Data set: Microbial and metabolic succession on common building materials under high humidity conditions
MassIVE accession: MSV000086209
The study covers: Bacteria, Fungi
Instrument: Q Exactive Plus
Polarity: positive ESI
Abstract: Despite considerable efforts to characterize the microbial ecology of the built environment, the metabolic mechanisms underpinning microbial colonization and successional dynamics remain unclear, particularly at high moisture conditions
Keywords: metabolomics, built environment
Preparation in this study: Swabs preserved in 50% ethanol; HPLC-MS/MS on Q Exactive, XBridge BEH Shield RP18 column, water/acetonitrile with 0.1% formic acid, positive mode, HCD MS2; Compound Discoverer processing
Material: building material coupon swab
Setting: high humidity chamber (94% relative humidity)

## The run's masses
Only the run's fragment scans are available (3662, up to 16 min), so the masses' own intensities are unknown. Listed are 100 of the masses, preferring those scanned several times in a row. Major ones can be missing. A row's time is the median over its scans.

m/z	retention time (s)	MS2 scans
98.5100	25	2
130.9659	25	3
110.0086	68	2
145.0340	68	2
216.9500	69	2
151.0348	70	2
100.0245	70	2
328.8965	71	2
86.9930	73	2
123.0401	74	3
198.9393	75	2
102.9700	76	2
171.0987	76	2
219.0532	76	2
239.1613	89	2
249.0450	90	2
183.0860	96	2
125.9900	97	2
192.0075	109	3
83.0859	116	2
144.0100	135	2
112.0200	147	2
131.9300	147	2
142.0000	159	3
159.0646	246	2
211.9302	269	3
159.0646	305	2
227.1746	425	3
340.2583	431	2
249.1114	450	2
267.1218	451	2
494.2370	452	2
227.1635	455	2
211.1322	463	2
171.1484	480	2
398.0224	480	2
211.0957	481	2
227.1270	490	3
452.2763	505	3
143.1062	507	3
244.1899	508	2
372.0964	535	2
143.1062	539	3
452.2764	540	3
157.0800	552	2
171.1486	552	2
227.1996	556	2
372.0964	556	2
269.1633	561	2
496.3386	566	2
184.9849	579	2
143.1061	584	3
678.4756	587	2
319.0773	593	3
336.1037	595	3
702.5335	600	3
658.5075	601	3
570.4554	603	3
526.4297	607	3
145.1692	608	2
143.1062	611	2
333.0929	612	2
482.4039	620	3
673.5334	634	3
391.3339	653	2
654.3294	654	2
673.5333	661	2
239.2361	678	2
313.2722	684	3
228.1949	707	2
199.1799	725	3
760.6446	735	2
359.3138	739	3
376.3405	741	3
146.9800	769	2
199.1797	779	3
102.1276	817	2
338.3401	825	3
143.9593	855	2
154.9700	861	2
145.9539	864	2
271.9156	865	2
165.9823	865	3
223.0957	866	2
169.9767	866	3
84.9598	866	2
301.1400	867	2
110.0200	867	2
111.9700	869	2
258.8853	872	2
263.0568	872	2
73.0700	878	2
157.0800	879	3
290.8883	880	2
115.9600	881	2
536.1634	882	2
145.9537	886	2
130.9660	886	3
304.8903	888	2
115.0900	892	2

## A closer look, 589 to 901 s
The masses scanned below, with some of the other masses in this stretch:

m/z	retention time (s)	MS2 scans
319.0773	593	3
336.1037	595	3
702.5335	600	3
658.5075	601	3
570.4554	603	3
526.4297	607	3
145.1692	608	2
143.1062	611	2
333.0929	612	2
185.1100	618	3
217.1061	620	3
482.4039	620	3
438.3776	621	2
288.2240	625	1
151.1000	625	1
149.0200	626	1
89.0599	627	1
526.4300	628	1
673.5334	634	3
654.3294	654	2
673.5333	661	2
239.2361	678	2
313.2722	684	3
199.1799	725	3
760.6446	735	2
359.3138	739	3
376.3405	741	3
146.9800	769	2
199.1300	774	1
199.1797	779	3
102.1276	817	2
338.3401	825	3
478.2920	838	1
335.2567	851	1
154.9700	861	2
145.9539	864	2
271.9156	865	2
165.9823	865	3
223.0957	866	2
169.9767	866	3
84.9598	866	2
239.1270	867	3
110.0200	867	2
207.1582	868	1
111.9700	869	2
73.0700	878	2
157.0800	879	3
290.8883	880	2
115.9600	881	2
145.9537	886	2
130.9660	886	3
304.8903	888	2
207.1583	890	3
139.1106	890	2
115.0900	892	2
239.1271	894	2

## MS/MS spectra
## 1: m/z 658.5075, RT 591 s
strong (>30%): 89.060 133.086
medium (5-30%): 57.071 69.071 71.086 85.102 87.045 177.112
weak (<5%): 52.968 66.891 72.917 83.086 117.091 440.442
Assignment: Peaks explained: 133.086 C6H13O3+, 89.060 C4H9O2+. [M+NH4]+ of C33H68O11; a weak lead is C13-Alcohol-10-ethoxylate, CCCCCCCCCCCCCOCCOCCOCCOCCOCCOCCOCCOCCOCCOCCO or something close to it. Confidence 0.52. Class: Organooxygen compounds.
Chance of each structure for C33H68O11 [M+NH4]+:
- C13-Alcohol-10-ethoxylate, CCCCCCCCCCCCCOCCOCCOCCOCCOCCOCCOCCOCCOCCOCCO (38%)
- CC(C)CCCCCCCCCCOCCOCCOCCOCCOCCOCCOCCOCCOCCOCCO (4%)
- other (58%)

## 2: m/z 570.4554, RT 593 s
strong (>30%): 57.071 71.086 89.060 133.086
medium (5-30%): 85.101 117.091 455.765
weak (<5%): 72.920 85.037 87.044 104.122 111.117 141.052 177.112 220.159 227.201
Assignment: Fragments: 133.086 C6H13O3+, 89.060 C4H9O2+, 57.071 C4H9+. [M+NH4]+ of C29H60O9; a weak lead is CCCCCCCCCCCCCOCCOCCOCCOCCOCCOCCOCCOCCO or something close to it. Confidence 0.54. Class: Organooxygen compounds.

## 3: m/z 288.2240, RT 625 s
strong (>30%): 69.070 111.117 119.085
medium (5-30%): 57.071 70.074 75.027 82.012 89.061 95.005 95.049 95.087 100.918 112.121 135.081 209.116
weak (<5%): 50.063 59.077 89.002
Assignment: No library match. Formula: undetermined. Fragments with one fitting formula: 69.070 C5H9+, 57.071 C4H9+.

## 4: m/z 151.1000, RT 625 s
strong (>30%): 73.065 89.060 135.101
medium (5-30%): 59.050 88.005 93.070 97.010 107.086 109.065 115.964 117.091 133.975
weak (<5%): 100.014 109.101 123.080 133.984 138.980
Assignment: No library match. Formula: undetermined. Fragments with one fitting formula: 107.086 C8H11+, 93.070 C7H9+.

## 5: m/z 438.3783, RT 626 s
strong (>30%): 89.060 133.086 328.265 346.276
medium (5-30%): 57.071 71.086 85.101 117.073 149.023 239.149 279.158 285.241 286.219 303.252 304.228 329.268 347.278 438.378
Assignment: The ion is C23H52NO6+. A better scan would help confirm this. Some main peaks are unassigned, so the spectrum may be mixed.

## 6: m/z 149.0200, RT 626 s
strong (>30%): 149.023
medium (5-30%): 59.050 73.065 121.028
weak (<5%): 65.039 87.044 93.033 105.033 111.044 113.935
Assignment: Fragments: 121.028 C7H5O2+, 105.033 C7H5O+, 65.039 C5H5+. The ion is C8H5O3+.

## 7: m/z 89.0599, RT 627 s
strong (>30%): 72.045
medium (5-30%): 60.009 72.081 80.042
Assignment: Best ion formula, uncertain: C4H9O2+. Some main peaks are unassigned, so the spectrum may be mixed.

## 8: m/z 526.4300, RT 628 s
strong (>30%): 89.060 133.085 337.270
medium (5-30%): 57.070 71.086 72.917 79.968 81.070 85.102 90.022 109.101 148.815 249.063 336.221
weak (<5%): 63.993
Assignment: [M+NH4]+ of C27H56O8; a weak lead is CCCCCCCCCCCCCOCCOCCOCCOCCOCCOCCOCCO or something close to it. Confidence 0.65. Class: Organooxygen compounds. A better scan would help confirm this.

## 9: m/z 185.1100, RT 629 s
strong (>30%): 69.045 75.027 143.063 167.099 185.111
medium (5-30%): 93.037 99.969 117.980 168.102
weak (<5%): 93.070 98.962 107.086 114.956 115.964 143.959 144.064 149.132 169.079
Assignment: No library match. Formula: undetermined. Mass differences fit H2O to 167.099, C3H6 to 143.063. Fragments with one fitting formula: 69.045 C3H5N2+.

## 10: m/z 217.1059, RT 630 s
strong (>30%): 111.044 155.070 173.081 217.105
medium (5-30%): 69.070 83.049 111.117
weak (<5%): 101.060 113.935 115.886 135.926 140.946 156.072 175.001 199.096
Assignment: Assigned product ions: 173.081 C8H13O4+, 155.070 C8H11O3+. [M+H]+ of C10H16O5; best candidate, uncertain: Lactone G (AA-DEG), O=C1CCCCC(=O)OCCOCCO1. Confidence 0.67.
Chance of each structure:
- Lactone G (AA-DEG), O=C1CCCCC(=O)OCCOCCO1 as [M+H]+ (67%)
- bis(2-hydroxyethyl) hexanedioate, O=C(CCCCC(=O)OCCO)OCCO as [M+H-H2O]+ (7%)
- 6-[2-(2-hydroxyethoxy)ethoxy]-6-oxohexanoic acid, O=C(O)CCCCC(=O)OCCOCCO as [M+H-H2O]+ (6%)
- other (20%)

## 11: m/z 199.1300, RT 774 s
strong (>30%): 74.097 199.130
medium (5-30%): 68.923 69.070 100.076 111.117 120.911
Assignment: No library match. Formula: undetermined.

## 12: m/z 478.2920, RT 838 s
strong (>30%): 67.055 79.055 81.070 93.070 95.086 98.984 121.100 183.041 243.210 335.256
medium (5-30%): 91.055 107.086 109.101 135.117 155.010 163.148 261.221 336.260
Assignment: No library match. Candidate ion formulas, none certain: C23H45NO7P+, score 0.44. Fragments with one fitting formula: 95.086 C7H11+, 93.070 C7H9+, 81.070 C6H9+, 79.055 C6H7+, 67.055 C5H7+.

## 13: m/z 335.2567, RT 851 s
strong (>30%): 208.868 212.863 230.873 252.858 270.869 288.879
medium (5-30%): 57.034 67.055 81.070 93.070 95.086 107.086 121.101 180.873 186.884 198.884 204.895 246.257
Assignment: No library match. Formula: undetermined. Fragments with one fitting formula: 121.101 C9H13+, 95.086 C7H11+, 93.070 C7H9+, 81.070 C6H9+, 67.055 C5H7+.

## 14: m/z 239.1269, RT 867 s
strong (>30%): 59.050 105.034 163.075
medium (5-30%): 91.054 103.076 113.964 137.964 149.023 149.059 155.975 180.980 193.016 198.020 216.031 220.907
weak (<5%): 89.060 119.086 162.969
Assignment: Likely formula C13H18O4 ([M+H]+, ion C13H19O4+). Confidence 0.94.
Chance of each structure for C13H18O4 [M+H]+:
- 2-[2-(2-methoxyethoxy)ethoxy]-1-phenylethanone, COCCOCCOCC(=O)c1ccccc1 (14%)
- 1-(2-hydroxypropoxy)propan-2-yl benzoate, CC(O)COCC(C)OC(=O)c1ccccc1 (9%)
- other (77%)

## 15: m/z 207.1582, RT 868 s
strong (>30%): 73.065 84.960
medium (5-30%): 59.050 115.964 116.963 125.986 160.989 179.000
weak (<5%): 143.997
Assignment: Likely formula C10H22O4 ([M+H]+, ion C10H23O4+). Confidence 0.93. Class: Organooxygen compounds.
Chance of each structure for C10H22O4 [M+H]+:
- COCC(C)OCC(C)OCC(C)O (29%)
- 2-[2-(2-methoxypropoxy)propoxy]propan-1-ol, COC(C)COC(C)COC(C)CO (11%)
- 2-[1-(1-methoxypropan-2-yloxy)propan-2-yloxy]propan-1-ol, COCC(C)OCC(C)OC(C)CO (4%)
- 1-[1-(2-methoxypropoxy)propan-2-yloxy]propan-2-ol, COC(C)COCC(C)OCC(C)O (4%)
- other (52%)

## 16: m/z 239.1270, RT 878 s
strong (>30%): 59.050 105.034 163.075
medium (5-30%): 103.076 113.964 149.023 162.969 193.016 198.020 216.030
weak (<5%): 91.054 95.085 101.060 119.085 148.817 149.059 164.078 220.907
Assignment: Peaks explained: 163.075 C10H11O2+, 105.034 C7H5O+, 103.076 C5H11O2+, 59.050 C3H7O+. Likely formula C13H18O4 ([M+H]+, ion C13H19O4+). Confidence 0.96.
Chance of each structure for C13H18O4 [M+H]+:
- 2-[2-(2-methoxyethoxy)ethoxy]-1-phenylethanone, COCCOCCOCC(=O)c1ccccc1 (14%)
- 1-(2-hydroxypropoxy)propan-2-yl benzoate, CC(O)COCC(C)OC(=O)c1ccccc1 (9%)
- other (77%)

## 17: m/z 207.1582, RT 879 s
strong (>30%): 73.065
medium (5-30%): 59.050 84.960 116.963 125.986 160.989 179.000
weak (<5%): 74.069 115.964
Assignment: Fragment formulas: 73.065 C4H9O+, 59.050 C3H7O+. Likely formula C10H22O4 ([M+H]+, ion C10H23O4+). Confidence 0.91. Class: Organooxygen compounds.
Chance of each structure for C10H22O4 [M+H]+:
- COCC(C)OCC(C)OCC(C)O (28%)
- 2-[2-(2-methoxypropoxy)propoxy]propan-1-ol, COC(C)COC(C)COC(C)CO (11%)
- 2-[1-(1-methoxypropan-2-yloxy)propan-2-yloxy]propan-1-ol, COCC(C)OCC(C)OC(C)CO (4%)
- 1-[1-(2-methoxypropoxy)propan-2-yloxy]propan-2-ol, COC(C)COCC(C)OCC(C)O (4%)
- other (53%)

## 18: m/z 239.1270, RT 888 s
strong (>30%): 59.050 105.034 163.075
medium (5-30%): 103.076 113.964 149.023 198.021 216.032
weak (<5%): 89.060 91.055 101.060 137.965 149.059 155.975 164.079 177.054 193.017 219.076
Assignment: Peaks explained: 163.075 C10H11O2+, 105.034 C7H5O+, 103.076 C5H11O2+, 59.050 C3H7O+. Likely formula C13H18O4 ([M+H]+, ion C13H19O4+). Confidence 0.97.
Chance of each structure for C13H18O4 [M+H]+:
- 2-[2-(2-methoxyethoxy)ethoxy]-1-phenylethanone, COCCOCCOCC(=O)c1ccccc1 (14%)
- 1-(2-hydroxypropoxy)propan-2-yl benzoate, CC(O)COCC(C)OC(=O)c1ccccc1 (9%)
- other (77%)

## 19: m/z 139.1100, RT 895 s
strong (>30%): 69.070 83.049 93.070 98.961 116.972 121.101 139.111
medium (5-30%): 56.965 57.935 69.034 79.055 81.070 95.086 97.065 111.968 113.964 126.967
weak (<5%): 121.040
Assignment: Fragments: 121.101 C9H13+, 93.070 C7H9+, 83.049 C5H7O+, 69.070 C5H9+. The ion is C9H15O+. Confidence 1.00.
Chance of each structure for C9H14O [M+H]+:
- 2,4-Nonadienal, CCCCC=CC=CC=O (9%)
- Isophorone, CC1=CC(=O)CC(C)(C)C1 (9%)
- CC(C)C1C=CC(=O)CC1 (4%)
- other (78%)

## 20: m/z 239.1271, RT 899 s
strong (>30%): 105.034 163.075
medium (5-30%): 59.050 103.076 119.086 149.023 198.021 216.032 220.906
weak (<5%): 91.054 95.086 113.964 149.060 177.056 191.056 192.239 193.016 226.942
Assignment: Likely formula C13H18O4 ([M+H]+, ion C13H19O4+). Confidence 0.97.
Chance of each structure for C13H18O4 [M+H]+:
- 2-[2-(2-methoxyethoxy)ethoxy]-1-phenylethanone, COCCOCCOCC(=O)c1ccccc1 (14%)
- 1-(2-hydroxypropoxy)propan-2-yl benzoate, CC(O)COCC(C)OC(=O)c1ccccc1 (9%)
- other (77%)

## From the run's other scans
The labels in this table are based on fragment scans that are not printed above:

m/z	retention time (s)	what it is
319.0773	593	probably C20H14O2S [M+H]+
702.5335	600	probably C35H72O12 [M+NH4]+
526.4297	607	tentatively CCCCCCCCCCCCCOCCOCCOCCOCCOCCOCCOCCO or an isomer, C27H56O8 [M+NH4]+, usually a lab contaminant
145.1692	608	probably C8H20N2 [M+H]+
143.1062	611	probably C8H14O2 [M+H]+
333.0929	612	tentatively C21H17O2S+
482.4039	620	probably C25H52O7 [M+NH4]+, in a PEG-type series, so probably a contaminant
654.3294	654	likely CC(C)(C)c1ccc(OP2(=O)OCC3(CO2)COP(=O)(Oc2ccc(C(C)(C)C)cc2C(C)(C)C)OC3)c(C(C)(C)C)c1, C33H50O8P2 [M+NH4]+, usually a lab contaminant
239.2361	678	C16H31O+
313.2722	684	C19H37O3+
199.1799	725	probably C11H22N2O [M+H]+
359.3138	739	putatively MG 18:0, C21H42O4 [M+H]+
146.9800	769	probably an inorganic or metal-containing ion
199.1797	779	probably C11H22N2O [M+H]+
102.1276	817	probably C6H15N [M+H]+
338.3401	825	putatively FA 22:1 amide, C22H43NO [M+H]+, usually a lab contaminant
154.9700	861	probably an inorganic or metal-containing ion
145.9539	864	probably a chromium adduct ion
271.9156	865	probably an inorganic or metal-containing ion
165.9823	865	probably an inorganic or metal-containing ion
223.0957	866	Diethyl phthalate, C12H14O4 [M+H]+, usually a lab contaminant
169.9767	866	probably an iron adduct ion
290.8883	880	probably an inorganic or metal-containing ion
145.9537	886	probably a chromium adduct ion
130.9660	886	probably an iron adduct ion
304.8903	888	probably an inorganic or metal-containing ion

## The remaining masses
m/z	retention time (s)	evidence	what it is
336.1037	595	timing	probably [M+NH4]+ of the molecule that gives 319.0773 (C20H14O2S)
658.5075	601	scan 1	tentatively C13-Alcohol-10-ethoxylate or an isomer, C33H68O11 [M+NH4]+, usually a lab contaminant
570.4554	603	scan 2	tentatively CCCCCCCCCCCCCOCCOCCOCCOCCOCCOCCOCCOCCO or an isomer, C29H60O9 [M+NH4]+, usually a lab contaminant
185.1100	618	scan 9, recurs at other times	unknown (perhaps background, or a peak's tail)
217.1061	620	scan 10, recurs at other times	tentatively Lactone G (AA-DEG), C10H16O5 [M+H]+, usually a lab contaminant (perhaps background, or a peak's tail)
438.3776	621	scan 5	probably C23H52NO6+ (the spectrum may be mixed), in a PEG-type series, so probably a contaminant
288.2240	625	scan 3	unknown
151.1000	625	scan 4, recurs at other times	unknown (perhaps background, or a peak's tail)
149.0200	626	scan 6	probably C8H5O3+
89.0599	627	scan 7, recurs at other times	tentatively C4H9O2+ (the spectrum may be mixed) (perhaps background, or a peak's tail)
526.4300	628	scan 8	tentatively CCCCCCCCCCCCCOCCOCCOCCOCCOCCOCCOCCO or an isomer, C27H56O8 [M+NH4]+, usually a lab contaminant
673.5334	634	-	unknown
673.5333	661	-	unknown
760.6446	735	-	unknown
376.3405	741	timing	probably [M+NH4]+ of the molecule that gives 359.3138 (putatively MG 18:0)
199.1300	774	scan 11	unknown
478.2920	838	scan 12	unknown
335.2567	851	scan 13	unknown
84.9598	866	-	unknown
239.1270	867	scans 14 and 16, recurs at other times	probably C13H18O4 [M+H]+ (perhaps background, or a peak's tail)
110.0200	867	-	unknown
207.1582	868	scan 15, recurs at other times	probably C10H22O4 [M+H]+ (perhaps background, or a peak's tail)
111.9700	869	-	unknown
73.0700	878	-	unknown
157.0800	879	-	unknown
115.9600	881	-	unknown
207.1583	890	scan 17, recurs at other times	probably C10H22O4 [M+H]+ (perhaps background, or a peak's tail)
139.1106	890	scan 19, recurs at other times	C9H15O+ (perhaps background, or a peak's tail)
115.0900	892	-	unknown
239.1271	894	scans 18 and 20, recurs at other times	probably C13H18O4 [M+H]+ (perhaps background, or a peak's tail)

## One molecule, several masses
- At 593 s, 2 masses probably come from one molecule, C20H14O2S: 319.0773 [M+H]+ and 336.1037 [M+NH4]+.
- At 739 s, 2 masses probably come from one molecule, putatively MG 18:0 (C21H42O4): 359.3138 [M+H]+ and 376.3405 [M+NH4]+.